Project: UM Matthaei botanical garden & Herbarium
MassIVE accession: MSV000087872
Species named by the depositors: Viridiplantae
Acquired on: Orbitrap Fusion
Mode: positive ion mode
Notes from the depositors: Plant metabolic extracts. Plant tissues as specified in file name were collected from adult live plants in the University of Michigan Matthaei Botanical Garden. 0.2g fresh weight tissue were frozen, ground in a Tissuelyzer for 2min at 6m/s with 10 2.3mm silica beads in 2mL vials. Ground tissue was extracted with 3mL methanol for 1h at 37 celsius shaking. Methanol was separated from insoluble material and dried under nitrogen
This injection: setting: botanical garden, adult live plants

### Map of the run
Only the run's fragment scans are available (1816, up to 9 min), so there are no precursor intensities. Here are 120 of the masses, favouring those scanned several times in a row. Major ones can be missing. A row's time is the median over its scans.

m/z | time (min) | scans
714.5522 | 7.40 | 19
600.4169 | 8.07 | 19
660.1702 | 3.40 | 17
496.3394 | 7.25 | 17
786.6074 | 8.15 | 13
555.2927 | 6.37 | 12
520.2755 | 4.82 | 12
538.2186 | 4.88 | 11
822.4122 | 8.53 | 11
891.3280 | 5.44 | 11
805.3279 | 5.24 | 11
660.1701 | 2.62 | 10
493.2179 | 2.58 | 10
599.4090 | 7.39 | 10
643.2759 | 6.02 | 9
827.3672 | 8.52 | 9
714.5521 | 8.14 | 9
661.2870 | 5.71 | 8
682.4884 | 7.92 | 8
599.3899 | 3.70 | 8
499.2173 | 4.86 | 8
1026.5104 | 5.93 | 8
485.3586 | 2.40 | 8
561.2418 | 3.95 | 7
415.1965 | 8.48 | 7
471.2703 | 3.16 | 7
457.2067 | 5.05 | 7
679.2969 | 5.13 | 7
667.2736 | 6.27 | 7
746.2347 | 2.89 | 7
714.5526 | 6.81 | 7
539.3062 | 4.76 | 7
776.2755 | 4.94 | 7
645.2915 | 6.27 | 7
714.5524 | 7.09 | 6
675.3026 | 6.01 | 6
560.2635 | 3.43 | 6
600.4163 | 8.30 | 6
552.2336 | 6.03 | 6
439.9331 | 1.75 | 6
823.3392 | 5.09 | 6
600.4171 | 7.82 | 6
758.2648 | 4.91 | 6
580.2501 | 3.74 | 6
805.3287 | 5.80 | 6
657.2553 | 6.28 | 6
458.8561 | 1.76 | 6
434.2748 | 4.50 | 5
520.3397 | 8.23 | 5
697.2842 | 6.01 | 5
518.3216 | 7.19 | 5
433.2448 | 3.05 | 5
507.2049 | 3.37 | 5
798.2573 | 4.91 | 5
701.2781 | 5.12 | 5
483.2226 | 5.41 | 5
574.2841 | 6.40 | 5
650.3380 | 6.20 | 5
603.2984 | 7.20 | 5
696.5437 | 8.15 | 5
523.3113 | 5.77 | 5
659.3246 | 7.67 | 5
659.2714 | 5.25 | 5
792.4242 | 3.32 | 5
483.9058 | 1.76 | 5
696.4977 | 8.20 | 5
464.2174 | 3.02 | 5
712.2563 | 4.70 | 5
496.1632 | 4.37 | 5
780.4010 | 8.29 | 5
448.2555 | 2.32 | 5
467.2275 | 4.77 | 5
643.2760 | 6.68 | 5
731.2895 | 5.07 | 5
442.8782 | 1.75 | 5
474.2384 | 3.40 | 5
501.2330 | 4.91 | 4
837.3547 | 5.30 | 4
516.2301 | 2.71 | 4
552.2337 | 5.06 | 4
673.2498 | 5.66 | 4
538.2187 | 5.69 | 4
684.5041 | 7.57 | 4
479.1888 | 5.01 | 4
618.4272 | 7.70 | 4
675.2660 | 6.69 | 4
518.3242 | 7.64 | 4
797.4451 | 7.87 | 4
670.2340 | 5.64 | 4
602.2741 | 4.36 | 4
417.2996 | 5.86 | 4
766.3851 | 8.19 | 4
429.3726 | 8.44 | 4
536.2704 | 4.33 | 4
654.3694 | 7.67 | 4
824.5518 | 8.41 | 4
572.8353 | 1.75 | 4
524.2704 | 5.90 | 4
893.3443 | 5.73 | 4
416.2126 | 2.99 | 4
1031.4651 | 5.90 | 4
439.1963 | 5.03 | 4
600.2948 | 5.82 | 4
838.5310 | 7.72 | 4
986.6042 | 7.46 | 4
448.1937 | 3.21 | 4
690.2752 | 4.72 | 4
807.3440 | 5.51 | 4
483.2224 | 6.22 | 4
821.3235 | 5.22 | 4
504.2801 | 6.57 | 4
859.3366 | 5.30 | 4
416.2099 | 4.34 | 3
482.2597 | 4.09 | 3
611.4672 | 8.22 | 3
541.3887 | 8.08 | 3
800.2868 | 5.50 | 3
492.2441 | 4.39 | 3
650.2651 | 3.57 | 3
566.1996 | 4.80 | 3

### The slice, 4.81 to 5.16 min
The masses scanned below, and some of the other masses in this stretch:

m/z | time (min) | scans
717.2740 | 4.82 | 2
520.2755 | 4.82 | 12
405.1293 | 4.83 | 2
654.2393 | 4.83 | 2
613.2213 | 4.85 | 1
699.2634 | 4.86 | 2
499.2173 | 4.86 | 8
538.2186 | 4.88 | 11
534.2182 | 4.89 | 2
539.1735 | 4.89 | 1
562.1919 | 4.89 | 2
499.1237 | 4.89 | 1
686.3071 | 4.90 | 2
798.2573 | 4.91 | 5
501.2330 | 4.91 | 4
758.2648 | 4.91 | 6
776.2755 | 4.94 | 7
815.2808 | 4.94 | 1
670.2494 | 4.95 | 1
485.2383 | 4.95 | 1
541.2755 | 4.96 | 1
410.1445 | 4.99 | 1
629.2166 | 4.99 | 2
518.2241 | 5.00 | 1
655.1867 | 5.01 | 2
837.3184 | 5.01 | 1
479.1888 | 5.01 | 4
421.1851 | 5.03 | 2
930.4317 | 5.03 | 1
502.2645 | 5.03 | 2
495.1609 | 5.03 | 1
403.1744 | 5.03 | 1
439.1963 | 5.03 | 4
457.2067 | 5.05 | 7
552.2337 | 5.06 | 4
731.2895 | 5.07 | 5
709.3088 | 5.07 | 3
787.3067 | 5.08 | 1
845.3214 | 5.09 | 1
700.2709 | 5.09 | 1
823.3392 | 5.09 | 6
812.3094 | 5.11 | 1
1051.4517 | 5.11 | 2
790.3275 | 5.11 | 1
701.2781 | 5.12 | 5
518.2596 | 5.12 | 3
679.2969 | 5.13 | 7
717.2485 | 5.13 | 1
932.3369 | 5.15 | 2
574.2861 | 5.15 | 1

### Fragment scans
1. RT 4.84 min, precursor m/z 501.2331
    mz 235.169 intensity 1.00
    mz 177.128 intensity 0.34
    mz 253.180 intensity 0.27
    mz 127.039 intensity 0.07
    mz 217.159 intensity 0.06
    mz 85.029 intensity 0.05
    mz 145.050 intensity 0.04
Composition C24H37O11+; not identified further. Estimated probability 0.97.
Peaks:
  85.029 = C4H5O2+
  127.039 = C6H7O3+
  145.050 = C6H9O4+
  177.128 = C12H17O+
  217.159 = C15H21O+
  235.169 = C15H23O2+
  253.180 = C15H25O3+

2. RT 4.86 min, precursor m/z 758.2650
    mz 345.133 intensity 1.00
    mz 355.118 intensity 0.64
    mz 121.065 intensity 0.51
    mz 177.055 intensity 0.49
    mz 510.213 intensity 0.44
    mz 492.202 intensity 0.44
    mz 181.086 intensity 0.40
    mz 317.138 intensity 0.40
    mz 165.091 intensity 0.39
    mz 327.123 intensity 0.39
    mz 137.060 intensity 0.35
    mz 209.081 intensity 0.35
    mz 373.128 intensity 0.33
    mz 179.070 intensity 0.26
Ion formula probably C37H44NO16+. Estimated probability 0.81.
Peaks:
  121.065 = C8H9O+
  137.060 = C8H9O2+
  165.091 = C10H13O2+
  177.055 = C10H9O3+
  179.070 = C10H11O3+
  181.086 = C10H13O3+
  209.081 = C11H13O4+
  317.138 = C18H21O5+
  327.123 = C19H19O5+
  345.133 = C19H21O6+
  355.118 = C20H19O6+
  373.128 = C20H21O7+
  492.202 = C28H30NO7+
  510.213 = C28H32NO8+

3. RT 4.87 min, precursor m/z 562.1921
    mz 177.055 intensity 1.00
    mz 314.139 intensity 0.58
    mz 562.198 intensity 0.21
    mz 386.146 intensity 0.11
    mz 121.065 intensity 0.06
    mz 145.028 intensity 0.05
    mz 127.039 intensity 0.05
Composition C27H32NO12+; not identified further. Estimated probability 1.00. Likely class: Organooxygen compounds.
Peaks:
  121.065 = C8H9O+
  127.039 = C6H7O3+
  145.028 = C9H5O2+
  177.055 = C10H9O3+
  314.139 = C18H20NO4+
  386.146 = C17H24NO9+ loss of C10H8O3
  562.198 = C27H32NO12+ precursor

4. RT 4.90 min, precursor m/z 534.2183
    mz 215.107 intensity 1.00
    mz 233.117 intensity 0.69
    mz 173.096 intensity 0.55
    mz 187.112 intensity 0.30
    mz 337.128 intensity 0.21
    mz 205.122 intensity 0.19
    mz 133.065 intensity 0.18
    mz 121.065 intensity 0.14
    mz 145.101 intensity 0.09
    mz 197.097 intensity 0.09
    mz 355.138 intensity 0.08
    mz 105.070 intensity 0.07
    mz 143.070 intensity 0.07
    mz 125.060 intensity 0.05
Ion C23H36NO13+, likely [M+NH4]+ of C23H32O13; structure open. Estimated probability 1.00.
Peaks:
  105.070 = C8H9+
  121.065 = C8H9O+
  125.060 = C7H9O2+
  133.065 = C9H9O+
  143.070 = C7H11O3+
  145.101 = C11H13+
  173.096 = C12H13O+
  187.112 = C13H15O+
  197.097 = C14H13O+
  205.122 = C13H17O2+
  215.107 = C14H15O2+
  233.117 = C14H17O3+
  337.128 = C17H21O7+ loss of C6H15NO6
  355.138 = C17H23O8+ loss of C6H13NO5

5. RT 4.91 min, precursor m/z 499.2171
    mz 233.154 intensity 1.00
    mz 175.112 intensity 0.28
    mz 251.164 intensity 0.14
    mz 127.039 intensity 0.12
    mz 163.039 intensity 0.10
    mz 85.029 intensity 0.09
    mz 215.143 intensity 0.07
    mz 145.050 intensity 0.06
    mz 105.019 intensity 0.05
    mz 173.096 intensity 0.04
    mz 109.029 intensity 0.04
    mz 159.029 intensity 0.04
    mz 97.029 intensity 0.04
Composition C24H35O11+; not identified further. Estimated probability 1.00.
Peaks:
  85.029 = C4H5O2+
  105.019 = C3H5O4+
  127.039 = C6H7O3+
  145.050 = C6H9O4+
  163.039 = C9H7O3+
  175.112 = C12H15O+
  215.143 = C15H19O+
  233.154 = C15H21O2+
  251.164 = C15H23O3+

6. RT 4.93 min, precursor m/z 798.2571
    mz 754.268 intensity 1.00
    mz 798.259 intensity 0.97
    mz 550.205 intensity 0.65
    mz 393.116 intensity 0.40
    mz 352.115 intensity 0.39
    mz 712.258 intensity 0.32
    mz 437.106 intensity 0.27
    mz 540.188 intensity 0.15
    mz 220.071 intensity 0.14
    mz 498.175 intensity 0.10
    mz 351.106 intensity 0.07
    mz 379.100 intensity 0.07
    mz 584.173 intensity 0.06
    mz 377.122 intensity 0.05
Ion C37H45NNaO17+, likely [M+Na]+ of C37H45NO17; structure open. Estimated probability 0.96. Likely class: Lignan glycosides.
Peaks:
  220.071 = C10H13NaO4+•
  351.106 = C15H20NaO8+
  352.115 = C18H19NNaO5+
  377.122 = C17H22NaO8+
  379.100 = C16H20NaO9+
  393.116 = C17H22NaO9+
  437.106 = C18H22NaO11+
  498.175 = C24H29NNaO9+
  540.188 = C28H30NO10+
  550.205 = C28H33NNaO9+
  712.258 = C34H43NNaO14+ loss of C3H2O3
  754.268 = C36H45NNaO15+ loss of CO2
  798.259 = C37H45NNaO17+ precursor

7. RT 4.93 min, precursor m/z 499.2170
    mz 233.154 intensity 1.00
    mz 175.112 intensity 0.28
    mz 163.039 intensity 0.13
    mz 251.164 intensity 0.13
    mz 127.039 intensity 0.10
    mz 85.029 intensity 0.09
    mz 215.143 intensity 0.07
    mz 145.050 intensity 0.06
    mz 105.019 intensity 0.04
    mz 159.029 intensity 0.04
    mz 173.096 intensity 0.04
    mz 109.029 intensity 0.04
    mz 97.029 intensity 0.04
Composition C24H35O11+; not identified further. Estimated probability 1.00.
Peaks:
  85.029 = C4H5O2+
  105.019 = C3H5O4+
  127.039 = C6H7O3+
  145.050 = C6H9O4+
  163.039 = C9H7O3+
  175.112 = C12H15O+
  215.143 = C15H19O+
  233.154 = C15H21O2+
  251.164 = C15H23O3+

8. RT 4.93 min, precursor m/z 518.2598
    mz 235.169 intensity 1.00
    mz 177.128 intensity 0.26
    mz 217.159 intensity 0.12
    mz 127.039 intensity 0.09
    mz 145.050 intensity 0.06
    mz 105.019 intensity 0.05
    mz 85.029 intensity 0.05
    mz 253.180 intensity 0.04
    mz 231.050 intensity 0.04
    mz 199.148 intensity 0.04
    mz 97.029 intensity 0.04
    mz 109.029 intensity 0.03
Ion C24H40NO11+, likely [M+NH4]+ of C24H36O11; structure open. Estimated probability 0.95. Likely class: Prenol lipids.
Peaks:
  85.029 = C4H5O2+
  105.019 = C3H5O4+
  127.039 = C6H7O3+
  145.050 = C6H9O4+
  177.128 = C12H17O+
  217.159 = C15H21O+
  231.050 = C9H11O7+
  235.169 = C15H23O2+
  253.180 = C15H25O3+

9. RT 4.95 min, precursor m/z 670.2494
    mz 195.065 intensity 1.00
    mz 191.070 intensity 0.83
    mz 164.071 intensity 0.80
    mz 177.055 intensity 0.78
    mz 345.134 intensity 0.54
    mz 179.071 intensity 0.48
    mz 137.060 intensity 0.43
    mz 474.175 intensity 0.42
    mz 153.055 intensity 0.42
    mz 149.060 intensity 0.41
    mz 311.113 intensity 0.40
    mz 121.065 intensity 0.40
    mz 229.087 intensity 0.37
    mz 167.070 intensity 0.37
Ion formula probably C34H40NO13+. Another ion of the same compound would help confirm this. Estimated probability 0.62.
Peaks:
  121.065 = C8H9O+
  137.060 = C8H9O2+
  149.060 = C9H9O2+
  153.055 = C8H9O3+
  164.071 = C9H10NO2+
  167.070 = C9H11O3+
  177.055 = C10H9O3+
  179.071 = C10H11O3+
  191.070 = C11H11O3+
  195.065 = C10H11O4+
  229.087 = C14H13O3+
  311.113 = C15H19O7+
  345.134 = C19H21O6+
  474.175 = C24H28NO9+ loss of C10H12O4

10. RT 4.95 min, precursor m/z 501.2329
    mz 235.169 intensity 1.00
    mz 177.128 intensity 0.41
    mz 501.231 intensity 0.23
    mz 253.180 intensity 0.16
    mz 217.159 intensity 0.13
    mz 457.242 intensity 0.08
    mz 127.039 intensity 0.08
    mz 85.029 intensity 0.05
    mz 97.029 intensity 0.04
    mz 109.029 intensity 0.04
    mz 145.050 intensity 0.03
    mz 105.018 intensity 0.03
Composition C24H37O11+; not identified further. Estimated probability 0.97.
Peaks:
  85.029 = C4H5O2+
  97.029 = C5H5O2+
  127.039 = C6H7O3+
  177.128 = C12H17O+
  217.159 = C15H21O+
  235.169 = C15H23O2+
  253.180 = C15H25O3+
  501.231 = C24H37O11+ precursor

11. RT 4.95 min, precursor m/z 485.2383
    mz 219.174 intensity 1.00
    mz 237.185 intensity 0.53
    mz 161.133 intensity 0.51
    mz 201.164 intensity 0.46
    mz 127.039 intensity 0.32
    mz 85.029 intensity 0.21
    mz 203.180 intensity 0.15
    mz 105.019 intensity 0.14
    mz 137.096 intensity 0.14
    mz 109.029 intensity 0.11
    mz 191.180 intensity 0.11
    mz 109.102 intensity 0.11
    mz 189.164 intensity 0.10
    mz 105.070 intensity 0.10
Ion C24H37O10+, likely [M+H]+ of C24H36O10; structure open. Estimated probability 0.78.
Peaks:
  85.029 = C4H5O2+
  105.019 = C3H5O4+
  105.070 = C8H9+
  109.029 = C6H5O2+
  109.102 = C8H13+
  127.039 = C6H7O3+
  137.096 = C9H13O+
  161.133 = C12H17+
  189.164 = C14H21+
  191.180 = C14H23+
  201.164 = C15H21+
  203.180 = C15H23+
  219.174 = C15H23O+
  237.185 = C15H25O2+

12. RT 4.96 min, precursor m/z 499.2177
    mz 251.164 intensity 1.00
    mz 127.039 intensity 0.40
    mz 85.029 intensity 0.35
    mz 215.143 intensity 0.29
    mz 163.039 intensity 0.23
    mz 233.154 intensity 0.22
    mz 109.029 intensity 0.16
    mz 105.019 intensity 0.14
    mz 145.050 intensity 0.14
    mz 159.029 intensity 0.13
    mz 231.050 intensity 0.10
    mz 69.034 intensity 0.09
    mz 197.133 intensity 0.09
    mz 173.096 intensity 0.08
Composition C24H35O11+; not identified further. Estimated probability 0.99. Likely class: Prenol lipids.
Peaks:
  69.034 = C4H5O+
  85.029 = C4H5O2+
  105.019 = C3H5O4+
  109.029 = C6H5O2+
  127.039 = C6H7O3+
  145.050 = C6H9O4+
  159.029 = C6H7O5+
  163.039 = C9H7O3+
  173.096 = C12H13O+
  197.133 = C15H17+
  215.143 = C15H19O+
  231.050 = C9H11O7+
  233.154 = C15H21O2+
  251.164 = C15H23O3+

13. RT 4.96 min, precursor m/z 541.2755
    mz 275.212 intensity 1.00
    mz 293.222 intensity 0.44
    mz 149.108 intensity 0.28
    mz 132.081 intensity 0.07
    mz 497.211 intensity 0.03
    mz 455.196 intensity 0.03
Candidate ion formulas, none certain: C26H41N2O10+ 0.58. Assuming C26H41N2O10+: fragments: 293.222 C17H29N2O2+, 275.212 C17H27N2O+, 149.108 C9H13N2+, 132.081 C9H10N+. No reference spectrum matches.

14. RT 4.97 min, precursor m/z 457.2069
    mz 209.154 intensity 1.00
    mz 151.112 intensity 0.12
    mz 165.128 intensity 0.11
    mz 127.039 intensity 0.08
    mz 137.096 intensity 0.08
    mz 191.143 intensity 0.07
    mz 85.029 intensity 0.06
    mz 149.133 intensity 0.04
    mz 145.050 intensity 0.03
Composition C22H33O10+; not identified further. Estimated probability 0.99. Likely class: Fatty Acyls.
Peaks:
  85.029 = C4H5O2+
  127.039 = C6H7O3+
  137.096 = C9H13O+
  149.133 = C11H17+
  151.112 = C10H15O+
  165.128 = C11H17O+
  191.143 = C13H19O+
  209.154 = C13H21O2+

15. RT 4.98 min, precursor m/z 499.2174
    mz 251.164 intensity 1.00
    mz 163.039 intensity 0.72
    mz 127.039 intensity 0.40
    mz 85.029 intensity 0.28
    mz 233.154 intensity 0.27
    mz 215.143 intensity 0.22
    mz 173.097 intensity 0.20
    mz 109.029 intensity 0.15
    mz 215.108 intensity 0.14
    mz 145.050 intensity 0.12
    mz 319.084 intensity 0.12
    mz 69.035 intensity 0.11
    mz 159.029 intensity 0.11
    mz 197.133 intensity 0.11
Ion C24H35O11+, likely [M+H]+ of C24H34O11; structure open. Estimated probability 0.97.
Peaks:
  69.035 = C4H5O+
  85.029 = C4H5O2+
  109.029 = C6H5O2+
  127.039 = C6H7O3+
  145.050 = C6H9O4+
  159.029 = C6H7O5+
  163.039 = C9H7O3+
  173.097 = C12H13O+
  197.133 = C15H17+
  215.108 = C14H15O2+
  215.143 = C15H19O+
  233.154 = C15H21O2+
  251.164 = C15H23O3+

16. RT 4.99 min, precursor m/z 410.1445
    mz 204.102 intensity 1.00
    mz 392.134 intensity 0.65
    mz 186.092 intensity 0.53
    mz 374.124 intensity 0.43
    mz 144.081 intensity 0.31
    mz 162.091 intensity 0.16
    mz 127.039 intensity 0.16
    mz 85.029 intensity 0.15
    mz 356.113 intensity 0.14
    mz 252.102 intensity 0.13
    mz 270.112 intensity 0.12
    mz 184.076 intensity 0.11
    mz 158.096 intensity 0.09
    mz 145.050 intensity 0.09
Composition C19H24NO9+; not identified further. Estimated probability 1.00.
Peaks:
  85.029 = C4H5O2+
  127.039 = C6H7O3+
  144.081 = C10H10N+
  145.050 = C6H9O4+
  158.096 = C11H12N+
  162.091 = C10H12NO+
  184.076 = C12H10NO+
  186.092 = C12H12NO+
  204.102 = C12H14NO2+
  252.102 = C16H14NO2+
  270.112 = C16H16NO3+ loss of C3H8O6
  356.113 = C19H18NO6+ loss of 3 H2O
  374.124 = C19H20NO7+ loss of 2 H2O
  392.134 = C19H22NO8+ loss of H2O

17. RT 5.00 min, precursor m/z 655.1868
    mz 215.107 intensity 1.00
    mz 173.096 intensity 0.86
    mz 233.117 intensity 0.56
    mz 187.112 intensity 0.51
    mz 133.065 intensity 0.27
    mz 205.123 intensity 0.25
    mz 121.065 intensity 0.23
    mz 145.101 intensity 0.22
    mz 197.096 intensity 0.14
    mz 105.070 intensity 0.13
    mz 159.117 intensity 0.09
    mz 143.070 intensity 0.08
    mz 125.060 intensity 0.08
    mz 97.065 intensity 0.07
Ion formula probably C29H35O17+. Estimated probability 0.59.
Peaks:
  97.065 = C6H9O+
  105.070 = C8H9+
  121.065 = C8H9O+
  125.060 = C7H9O2+
  133.065 = C9H9O+
  143.070 = C7H11O3+
  145.101 = C11H13+
  159.117 = C12H15+
  173.096 = C12H13O+
  187.112 = C13H15O+
  197.096 = C14H13O+
  205.123 = C13H17O2+
  215.107 = C14H15O2+
  233.117 = C14H17O3+

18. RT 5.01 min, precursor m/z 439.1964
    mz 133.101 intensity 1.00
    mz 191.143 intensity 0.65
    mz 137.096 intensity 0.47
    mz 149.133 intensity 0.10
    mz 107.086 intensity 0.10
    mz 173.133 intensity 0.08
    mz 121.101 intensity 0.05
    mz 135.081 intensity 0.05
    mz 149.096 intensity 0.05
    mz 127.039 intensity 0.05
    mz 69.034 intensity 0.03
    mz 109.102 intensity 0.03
Composition C22H31O9+; not identified further. Estimated probability 0.94.
Peaks:
  107.086 = C8H11+
  121.101 = C9H13+
  127.039 = C6H7O3+
  133.101 = C10H13+
  135.081 = C9H11O+
  137.096 = C9H13O+
  149.096 = C10H13O+
  149.133 = C11H17+
  173.133 = C13H17+
  191.143 = C13H19O+

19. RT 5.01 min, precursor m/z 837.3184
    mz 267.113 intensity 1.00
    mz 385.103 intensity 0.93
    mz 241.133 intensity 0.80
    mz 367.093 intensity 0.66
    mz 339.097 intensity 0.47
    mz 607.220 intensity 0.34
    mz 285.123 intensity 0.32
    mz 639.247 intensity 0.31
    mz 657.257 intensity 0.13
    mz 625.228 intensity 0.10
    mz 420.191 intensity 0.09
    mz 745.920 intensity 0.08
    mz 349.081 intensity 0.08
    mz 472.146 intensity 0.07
Ion C41H49N4O15+, likely [M+H]+ of C41H48N4O15; structure open. Estimated probability 0.82. Likely class: Tetrapyrroles and derivatives. This scan alone may not settle the call.
Peaks:
  241.133 = C15H17N2O+
  267.113 = C16H15N2O2+
  285.123 = C16H17N2O3+
  339.097 = C18H15N2O5+
  367.093 = C19H15N2O6+
  420.191 = C24H26N3O4+
  472.146 = C20H26NO12+
  657.257 = C35H37N4O9+ loss of C6H12O6

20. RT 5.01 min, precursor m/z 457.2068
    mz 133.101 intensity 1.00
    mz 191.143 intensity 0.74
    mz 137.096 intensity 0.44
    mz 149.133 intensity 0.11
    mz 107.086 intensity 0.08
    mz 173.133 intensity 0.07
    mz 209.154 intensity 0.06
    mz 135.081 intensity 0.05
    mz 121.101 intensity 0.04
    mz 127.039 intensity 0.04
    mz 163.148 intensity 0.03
Composition C22H33O10+; not identified further. Estimated probability 1.00. Likely class: Fatty Acyls.
Peaks:
  107.086 = C8H11+
  133.101 = C10H13+
  135.081 = C9H11O+
  137.096 = C9H13O+
  149.133 = C11H17+
  173.133 = C13H17+
  191.143 = C13H19O+
  209.154 = C13H21O2+

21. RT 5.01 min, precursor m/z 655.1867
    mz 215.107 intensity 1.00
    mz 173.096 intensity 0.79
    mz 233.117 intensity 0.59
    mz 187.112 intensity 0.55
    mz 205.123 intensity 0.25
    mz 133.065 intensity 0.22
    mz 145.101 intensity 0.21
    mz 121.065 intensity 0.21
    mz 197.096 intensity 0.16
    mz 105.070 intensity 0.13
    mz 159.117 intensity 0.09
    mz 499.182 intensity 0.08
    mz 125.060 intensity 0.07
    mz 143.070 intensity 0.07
Ion formula probably C29H35O17+. Estimated probability 0.59.
Peaks:
  105.070 = C8H9+
  121.065 = C8H9O+
  125.060 = C7H9O2+
  133.065 = C9H9O+
  143.070 = C7H11O3+
  145.101 = C11H13+
  159.117 = C12H15+
  173.096 = C12H13O+
  187.112 = C13H15O+
  197.096 = C14H13O+
  205.123 = C13H17O2+
  215.107 = C14H15O2+
  233.117 = C14H17O3+
  499.182 = C23H31O12+ loss of C6H4O5

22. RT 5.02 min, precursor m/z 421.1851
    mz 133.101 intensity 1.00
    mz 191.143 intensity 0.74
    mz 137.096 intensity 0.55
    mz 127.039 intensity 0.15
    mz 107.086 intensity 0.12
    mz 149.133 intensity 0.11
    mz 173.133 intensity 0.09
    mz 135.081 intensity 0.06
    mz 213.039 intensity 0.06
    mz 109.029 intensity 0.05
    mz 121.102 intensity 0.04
Composition C22H29O8+; not identified further. Estimated probability 0.93.
Peaks:
  107.086 = C8H11+
  109.029 = C6H5O2+
  121.102 = C9H13+
  127.039 = C6H7O3+
  133.101 = C10H13+
  135.081 = C9H11O+
  137.096 = C9H13O+
  149.133 = C11H17+
  173.133 = C13H17+
  191.143 = C13H19O+
  213.039 = C9H9O6+

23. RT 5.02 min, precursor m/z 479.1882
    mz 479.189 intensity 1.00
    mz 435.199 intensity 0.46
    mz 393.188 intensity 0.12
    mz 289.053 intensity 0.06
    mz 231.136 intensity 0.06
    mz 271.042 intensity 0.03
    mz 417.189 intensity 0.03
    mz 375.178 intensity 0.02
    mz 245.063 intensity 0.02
Ion C22H32NaO10+, likely [M+Na]+ of C22H32O10; structure open. Estimated probability 0.97.
Peaks:
  231.136 = C13H20NaO2+
  271.042 = C9H12NaO8+
  289.053 = C9H14NaO9+ loss of C13H18O
  393.188 = C19H30NaO7+ loss of C3H2O3
  417.189 = C21H30NaO7+ loss of CH2O3
  435.199 = C21H32NaO8+ loss of CO2
  479.189 = C22H32NaO10+ precursor
Ranked candidates for C22H32O10 [M+Na]+:
  CC1=CC(=O)CC(C)(C)C1C=CC(C)OC1OC(COC(=O)CC(=O)O)C(O)C(O)C1O (in silico): 16%
  not listed: 84%

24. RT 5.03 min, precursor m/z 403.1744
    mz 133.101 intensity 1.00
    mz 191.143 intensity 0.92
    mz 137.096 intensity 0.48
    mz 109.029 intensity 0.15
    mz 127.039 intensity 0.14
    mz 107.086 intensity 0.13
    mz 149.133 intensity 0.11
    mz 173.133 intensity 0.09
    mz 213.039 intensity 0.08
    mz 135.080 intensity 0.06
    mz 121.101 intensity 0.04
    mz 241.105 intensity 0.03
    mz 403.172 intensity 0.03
Ion C22H27O7+, likely [M+H]+ of C22H26O7; structure open. Estimated probability 0.80.
Peaks:
  107.086 = C8H11+
  109.029 = C6H5O2+
  121.101 = C9H13+
  127.039 = C6H7O3+
  133.101 = C10H13+
  135.080 = C9H11O+
  137.096 = C9H13O+
  149.133 = C11H17+
  173.133 = C13H17+
  191.143 = C13H19O+
  213.039 = C9H9O6+ loss of C13H18O
  403.172 = C22H27O7+ precursor

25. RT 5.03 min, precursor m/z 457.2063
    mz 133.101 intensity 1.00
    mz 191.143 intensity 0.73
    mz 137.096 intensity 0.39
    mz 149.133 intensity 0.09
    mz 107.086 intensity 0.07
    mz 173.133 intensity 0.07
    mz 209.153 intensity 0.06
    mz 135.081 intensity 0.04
Comes out with scan 23, and the two masses fit one molecule, C22H32O10, as [M+Na]+ there and [M+H]+ here. So this ion is probably C22H33O10+.
Peaks:
  107.086 = C8H11+
  133.101 = C10H13+
  135.081 = C9H11O+
  137.096 = C9H13O+
  149.133 = C11H17+
  173.133 = C13H17+
  191.143 = C13H19O+
  209.153 = C13H21O2+

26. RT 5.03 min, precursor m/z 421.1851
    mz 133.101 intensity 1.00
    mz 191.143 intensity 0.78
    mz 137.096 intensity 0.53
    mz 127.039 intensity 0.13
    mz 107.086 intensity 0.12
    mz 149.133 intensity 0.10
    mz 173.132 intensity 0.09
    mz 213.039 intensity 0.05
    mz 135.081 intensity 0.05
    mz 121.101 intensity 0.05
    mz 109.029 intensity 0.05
Composition C22H29O8+; not identified further. Estimated probability 0.93.
Peaks:
  107.086 = C8H11+
  109.029 = C6H5O2+
  121.101 = C9H13+
  127.039 = C6H7O3+
  133.101 = C10H13+
  135.081 = C9H11O+
  137.096 = C9H13O+
  149.133 = C11H17+
  173.132 = C13H17+
  191.143 = C13H19O+
  213.039 = C9H9O6+

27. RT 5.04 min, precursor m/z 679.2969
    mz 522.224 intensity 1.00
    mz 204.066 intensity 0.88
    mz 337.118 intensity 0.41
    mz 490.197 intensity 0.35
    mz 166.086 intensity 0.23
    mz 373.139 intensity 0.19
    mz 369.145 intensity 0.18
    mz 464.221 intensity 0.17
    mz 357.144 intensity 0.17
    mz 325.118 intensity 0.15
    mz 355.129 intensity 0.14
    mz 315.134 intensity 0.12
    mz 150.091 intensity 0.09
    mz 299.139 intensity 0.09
[M+H]+ of C35H42N4O10; best candidate, uncertain: Hv-NCC-1, COC(=O)C1C(=O)c2c([nH]c(Cc3[nH]c(C=O)c(C)c3CCO)c2C)C1c1[nH]c(CC2NC(=O)C(C(O)CO)=C2C)c(C)c1CCC(=O)O. Estimated probability 0.64.
Peaks:
  150.091 = C9H12NO+
  166.086 = C9H12NO2+
  204.066 = C11H10NO3+
  299.139 = C17H19N2O3+
  315.134 = C17H19N2O4+
  325.118 = C18H17N2O4+
  337.118 = C19H17N2O4+
  355.129 = C19H19N2O5+
  357.144 = C19H21N2O5+
  369.145 = C20H21N2O5+
  373.139 = C19H21N2O6+
  490.197 = C27H28N3O6+ loss of C8H15NO4
  522.224 = C28H32N3O7+ loss of C7H11NO3
Ranked candidates for C35H42N4O10 [M+H]+:
  Hv-NCC-1, COC(=O)C1C(=O)c2c([nH]c(Cc3[nH]c(C=O)c(C)c3CCO)c2C)C1c1[nH]c(CC2NC(=O)C(C(O)CO)=C2C)c(C)c1CCC(=O)O: 64%
  not listed: 36%

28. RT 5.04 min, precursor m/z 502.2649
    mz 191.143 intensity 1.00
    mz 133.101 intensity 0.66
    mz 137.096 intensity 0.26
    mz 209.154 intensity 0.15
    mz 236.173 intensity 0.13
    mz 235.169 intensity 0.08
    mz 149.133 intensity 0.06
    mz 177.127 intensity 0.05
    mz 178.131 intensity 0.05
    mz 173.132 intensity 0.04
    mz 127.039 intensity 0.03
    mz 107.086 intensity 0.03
Ion C24H40NO10+, likely [M+NH4]+ of C24H36O10; structure open. Estimated probability 0.98. Likely class: Fatty Acyls.
Peaks:
  133.101 = C10H13+
  137.096 = C9H13O+
  149.133 = C11H17+
  173.132 = C13H17+
  177.127 = C12H17O+
  191.143 = C13H19O+
  209.154 = C13H21O2+
  235.169 = C15H23O2+

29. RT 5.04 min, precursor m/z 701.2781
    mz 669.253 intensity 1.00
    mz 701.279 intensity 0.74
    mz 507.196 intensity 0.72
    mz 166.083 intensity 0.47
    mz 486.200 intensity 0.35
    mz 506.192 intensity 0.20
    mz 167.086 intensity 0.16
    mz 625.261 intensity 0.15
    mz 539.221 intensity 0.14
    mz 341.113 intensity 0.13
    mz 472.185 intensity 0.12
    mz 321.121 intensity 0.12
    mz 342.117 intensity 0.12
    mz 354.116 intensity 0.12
Elutes with scan 27, and the two masses fit one molecule, C35H42N4O10, as [M+H]+ there and [M+Na]+ here. Tentatively Hv-NCC-1, COC(=O)C1C(=O)c2c([nH]c(Cc3[nH]c(C=O)c(C)c3CCO)c2C)C1c1[nH]c(CC2NC(=O)C(C(O)CO)=C2C)c(C)c1CCC(=O)O or a related isomer (C35H42N4O10, [M+Na]+). Estimated probability 0.51.
Peaks:
  166.083 = C4H12N3O4+
  321.121 = C17H18N2NaO3+
  341.113 = C18H17N2O5+
  342.117 = C13H21NNaO8+
  354.116 = C14H21NNaO8+
  472.185 = C25H27N3NaO5+
  486.200 = C26H29N3NaO5+
  506.192 = C27H28N3O7+ loss of C8H14NNaO3
  507.196 = C22H32N2NaO10+ loss of C13H10N2
  669.253 = C34H38N4NaO9+ loss of CH4O
  701.279 = C35H42N4NaO10+ precursor
Ranked candidates for C35H42N4O10 [M+Na]+:
  Hv-NCC-1, COC(=O)C1C(=O)c2c([nH]c(Cc3[nH]c(C=O)c(C)c3CCO)c2C)C1c1[nH]c(CC2NC(=O)C(C(O)CO)=C2C)c(C)c1CCC(=O)O: 34%
  not listed: 66%

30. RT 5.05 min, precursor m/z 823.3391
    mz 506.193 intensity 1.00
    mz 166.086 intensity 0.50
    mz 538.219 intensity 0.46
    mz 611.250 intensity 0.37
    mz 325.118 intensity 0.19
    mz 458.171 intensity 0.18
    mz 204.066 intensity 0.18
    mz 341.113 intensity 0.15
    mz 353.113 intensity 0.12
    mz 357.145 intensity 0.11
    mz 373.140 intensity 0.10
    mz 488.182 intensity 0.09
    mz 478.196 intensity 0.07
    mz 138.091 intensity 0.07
Ion C41H51N4O14+, likely [M+H]+ of C41H50N4O14; structure open. Estimated probability 0.94. Likely class: Tetrapyrroles and derivatives.
Peaks:
  138.091 = C8H12NO+
  166.086 = C9H12NO2+
  204.066 = C11H10NO3+
  325.118 = C18H17N2O4+
  341.113 = C18H17N2O5+
  353.113 = C19H17N2O5+
  357.145 = C19H21N2O5+
  373.140 = C19H21N2O6+
  458.171 = C26H24N3O5+
  488.182 = C27H26N3O6+
  506.193 = C27H28N3O7+
  538.219 = C28H32N3O8+

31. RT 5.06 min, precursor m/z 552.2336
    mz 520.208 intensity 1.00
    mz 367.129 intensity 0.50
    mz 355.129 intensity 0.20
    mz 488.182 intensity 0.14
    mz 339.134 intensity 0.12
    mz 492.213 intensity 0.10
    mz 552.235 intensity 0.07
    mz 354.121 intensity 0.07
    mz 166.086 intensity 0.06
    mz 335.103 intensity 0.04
Ion C29H34N3O8+, likely [M+H]+ of C29H33N3O8; structure open. Estimated probability 0.91.
Peaks:
  166.086 = C9H12NO2+
  339.134 = C19H19N2O4+
  355.129 = C19H19N2O5+ loss of C10H15NO3
  367.129 = C20H19N2O5+ loss of C9H15NO3
  488.182 = C27H26N3O6+
  492.213 = C27H30N3O6+ loss of C2H4O2
  520.208 = C28H30N3O7+ loss of CH4O
  552.235 = C29H34N3O8+ precursor

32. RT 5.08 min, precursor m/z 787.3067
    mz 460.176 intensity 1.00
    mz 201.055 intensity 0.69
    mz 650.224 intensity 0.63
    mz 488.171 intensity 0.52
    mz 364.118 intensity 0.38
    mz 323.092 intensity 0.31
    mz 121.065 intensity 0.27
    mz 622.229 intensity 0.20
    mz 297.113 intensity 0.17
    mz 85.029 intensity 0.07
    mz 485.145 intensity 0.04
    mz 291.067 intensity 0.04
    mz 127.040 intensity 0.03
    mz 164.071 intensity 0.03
Ion C42H47N2O13+, likely [M+H]+ of C42H46N2O13; structure open. Estimated probability 0.96. Likely class: Lignan glycosides.
Peaks:
  85.029 = C4H5O2+
  121.065 = C8H9O+
  201.055 = C12H9O3+
  297.113 = C18H17O4+
  323.092 = C19H15O5+
  364.118 = C21H18NO5+
  460.176 = C27H26NO6+
  485.145 = C25H25O10+
  488.171 = C28H26NO7+
  622.229 = C33H36NO11+ loss of C9H11NO2
  650.224 = C34H36NO12+ loss of C8H11NO

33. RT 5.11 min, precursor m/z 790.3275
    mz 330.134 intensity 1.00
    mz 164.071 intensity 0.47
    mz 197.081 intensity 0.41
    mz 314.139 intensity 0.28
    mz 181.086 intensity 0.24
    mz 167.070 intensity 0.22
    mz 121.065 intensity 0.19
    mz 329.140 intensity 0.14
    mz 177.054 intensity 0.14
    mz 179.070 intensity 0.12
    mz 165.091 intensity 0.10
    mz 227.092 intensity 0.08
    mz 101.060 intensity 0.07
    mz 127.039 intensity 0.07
Ion C39H52NO16+, likely [M+H]+ of C39H51NO16; structure open. Estimated probability 0.82.
Peaks:
  101.060 = C5H9O2+
  121.065 = C8H9O+
  127.039 = C6H7O3+
  164.071 = C9H10NO2+
  165.091 = C10H13O2+
  167.070 = C9H11O3+
  177.054 = C10H9O3+
  179.070 = C10H11O3+
  181.086 = C10H13O3+
  197.081 = C10H13O4+
  227.092 = C11H15O5+
  314.139 = C18H20NO4+
  329.140 = C19H21O5+
  330.134 = C18H20NO5+

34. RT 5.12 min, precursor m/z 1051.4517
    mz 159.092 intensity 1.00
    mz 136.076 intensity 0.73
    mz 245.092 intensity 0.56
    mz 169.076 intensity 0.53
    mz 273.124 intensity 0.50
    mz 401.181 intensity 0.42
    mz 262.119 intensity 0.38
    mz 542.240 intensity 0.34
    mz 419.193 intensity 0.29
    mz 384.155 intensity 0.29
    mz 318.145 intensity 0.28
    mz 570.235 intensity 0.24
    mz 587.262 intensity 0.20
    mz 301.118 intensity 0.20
Ion formula probably C52H63N10O14+. Estimated probability 0.78.
Peaks:
  136.076 = C8H10NO+
  159.092 = C10H11N2+
  169.076 = C11H9N2+
  245.092 = C13H13N2O3+
  262.119 = C13H16N3O3+
  273.124 = C15H17N2O3+
  301.118 = C16H17N2O4+
  318.145 = C16H20N3O4+
  384.155 = C20H22N3O5+

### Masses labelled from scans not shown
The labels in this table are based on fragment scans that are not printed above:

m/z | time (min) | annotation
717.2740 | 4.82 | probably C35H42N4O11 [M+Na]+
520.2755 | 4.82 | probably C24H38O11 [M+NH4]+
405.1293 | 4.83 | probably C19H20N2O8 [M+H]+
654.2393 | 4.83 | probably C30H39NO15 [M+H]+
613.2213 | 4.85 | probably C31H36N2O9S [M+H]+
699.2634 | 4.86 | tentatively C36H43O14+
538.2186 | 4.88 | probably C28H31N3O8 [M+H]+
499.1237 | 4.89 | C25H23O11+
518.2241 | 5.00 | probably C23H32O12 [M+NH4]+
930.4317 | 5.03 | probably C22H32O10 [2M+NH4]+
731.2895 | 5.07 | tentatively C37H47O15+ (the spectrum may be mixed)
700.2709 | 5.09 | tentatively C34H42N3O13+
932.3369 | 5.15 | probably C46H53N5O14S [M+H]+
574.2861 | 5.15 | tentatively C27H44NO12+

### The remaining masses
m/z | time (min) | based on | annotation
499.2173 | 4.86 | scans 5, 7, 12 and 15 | probably C24H34O11 [M+H]+
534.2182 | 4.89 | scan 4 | probably C23H32O13 [M+NH4]+
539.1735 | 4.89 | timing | probably [M+Na]+ of the molecule that gives 534.2182 (C23H32O13)
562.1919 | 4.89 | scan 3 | C27H32NO12+
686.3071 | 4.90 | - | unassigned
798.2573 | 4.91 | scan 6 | probably C37H45NO17 [M+Na]+
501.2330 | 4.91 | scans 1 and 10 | C24H37O11+
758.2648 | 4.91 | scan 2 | tentatively C37H44NO16+
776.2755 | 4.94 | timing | probably [M+H]+ of the molecule that gives 798.2573 (C37H45NO17)
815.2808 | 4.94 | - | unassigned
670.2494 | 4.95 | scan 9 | tentatively C34H40NO13+
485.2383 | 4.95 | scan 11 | probably C24H36O10 [M+H]+
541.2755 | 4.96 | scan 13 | unassigned
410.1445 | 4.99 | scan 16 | C19H24NO9+
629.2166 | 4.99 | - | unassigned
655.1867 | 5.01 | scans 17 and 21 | tentatively C29H35O17+
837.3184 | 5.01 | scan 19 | probably C41H48N4O15 [M+H]+
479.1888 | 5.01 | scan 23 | probably C22H32O10 [M+Na]+
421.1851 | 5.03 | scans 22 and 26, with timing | probably [M+H-2H2O]+ of the molecule that gives 930.4317 (C22H32O10)
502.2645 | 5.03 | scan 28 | probably C24H36O10 [M+NH4]+
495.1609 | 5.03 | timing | probably [M+K]+ of the molecule that gives 479.1888 (C22H32O10)
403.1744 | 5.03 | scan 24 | probably C22H26O7 [M+H]+
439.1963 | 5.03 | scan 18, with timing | probably [M+H-H2O]+ of the molecule that gives 930.4317 (C22H32O10)
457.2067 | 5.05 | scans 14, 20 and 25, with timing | probably [M+H]+ of the molecule that gives 479.1888 (C22H32O10)
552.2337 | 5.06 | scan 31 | probably C29H33N3O8 [M+H]+
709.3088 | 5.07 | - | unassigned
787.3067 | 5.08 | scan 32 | probably C42H46N2O13 [M+H]+
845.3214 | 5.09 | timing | probably [M+Na]+ of the molecule that gives 823.3392 (C41H50N4O14)
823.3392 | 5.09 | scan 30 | probably C41H50N4O14 [M+H]+
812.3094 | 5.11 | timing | probably [M+Na]+ of the molecule that gives 790.3275 (C39H51NO16)
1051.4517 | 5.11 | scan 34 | tentatively C52H63N10O14+
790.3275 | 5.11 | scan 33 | probably C39H51NO16 [M+H]+
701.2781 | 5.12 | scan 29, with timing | probably [M+Na]+ of the molecule that gives 679.2969 (tentatively Hv-NCC-1)
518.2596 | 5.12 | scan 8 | probably C24H36O11 [M+NH4]+
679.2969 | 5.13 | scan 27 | tentatively Hv-NCC-1, C35H42N4O10 [M+H]+
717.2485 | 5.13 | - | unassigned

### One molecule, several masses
- At 4.89 min, 2 masses probably come from one molecule, C23H32O13: 534.2182 [M+NH4]+ and 539.1735 [M+Na]+.
- At 4.91 min, 2 masses probably come from one molecule, C37H45NO17: 798.2573 [M+Na]+ and 776.2755 [M+H]+.
- At 5.01 min, 3 masses probably come from one molecule, C22H32O10: 479.1888 [M+Na]+, 457.2067 [M+H]+ and 495.1609 [M+K]+.
- At 5.03 min, 3 masses probably come from one molecule, C22H32O10: 930.4317 [2M+NH4]+, 439.1963 [M+H-H2O]+ and 421.1851 [M+H-2H2O]+.
- At 5.09 min, 2 masses probably come from one molecule, C41H50N4O14: 823.3392 [M+H]+ and 845.3214 [M+Na]+.
- At 5.11 min, 2 masses probably come from one molecule, C39H51NO16: 790.3275 [M+H]+ and 812.3094 [M+Na]+.
- At 5.13 min, 2 masses probably come from one molecule, tentatively Hv-NCC-1 (C35H42N4O10): 679.2969 [M+H]+ and 701.2781 [M+Na]+.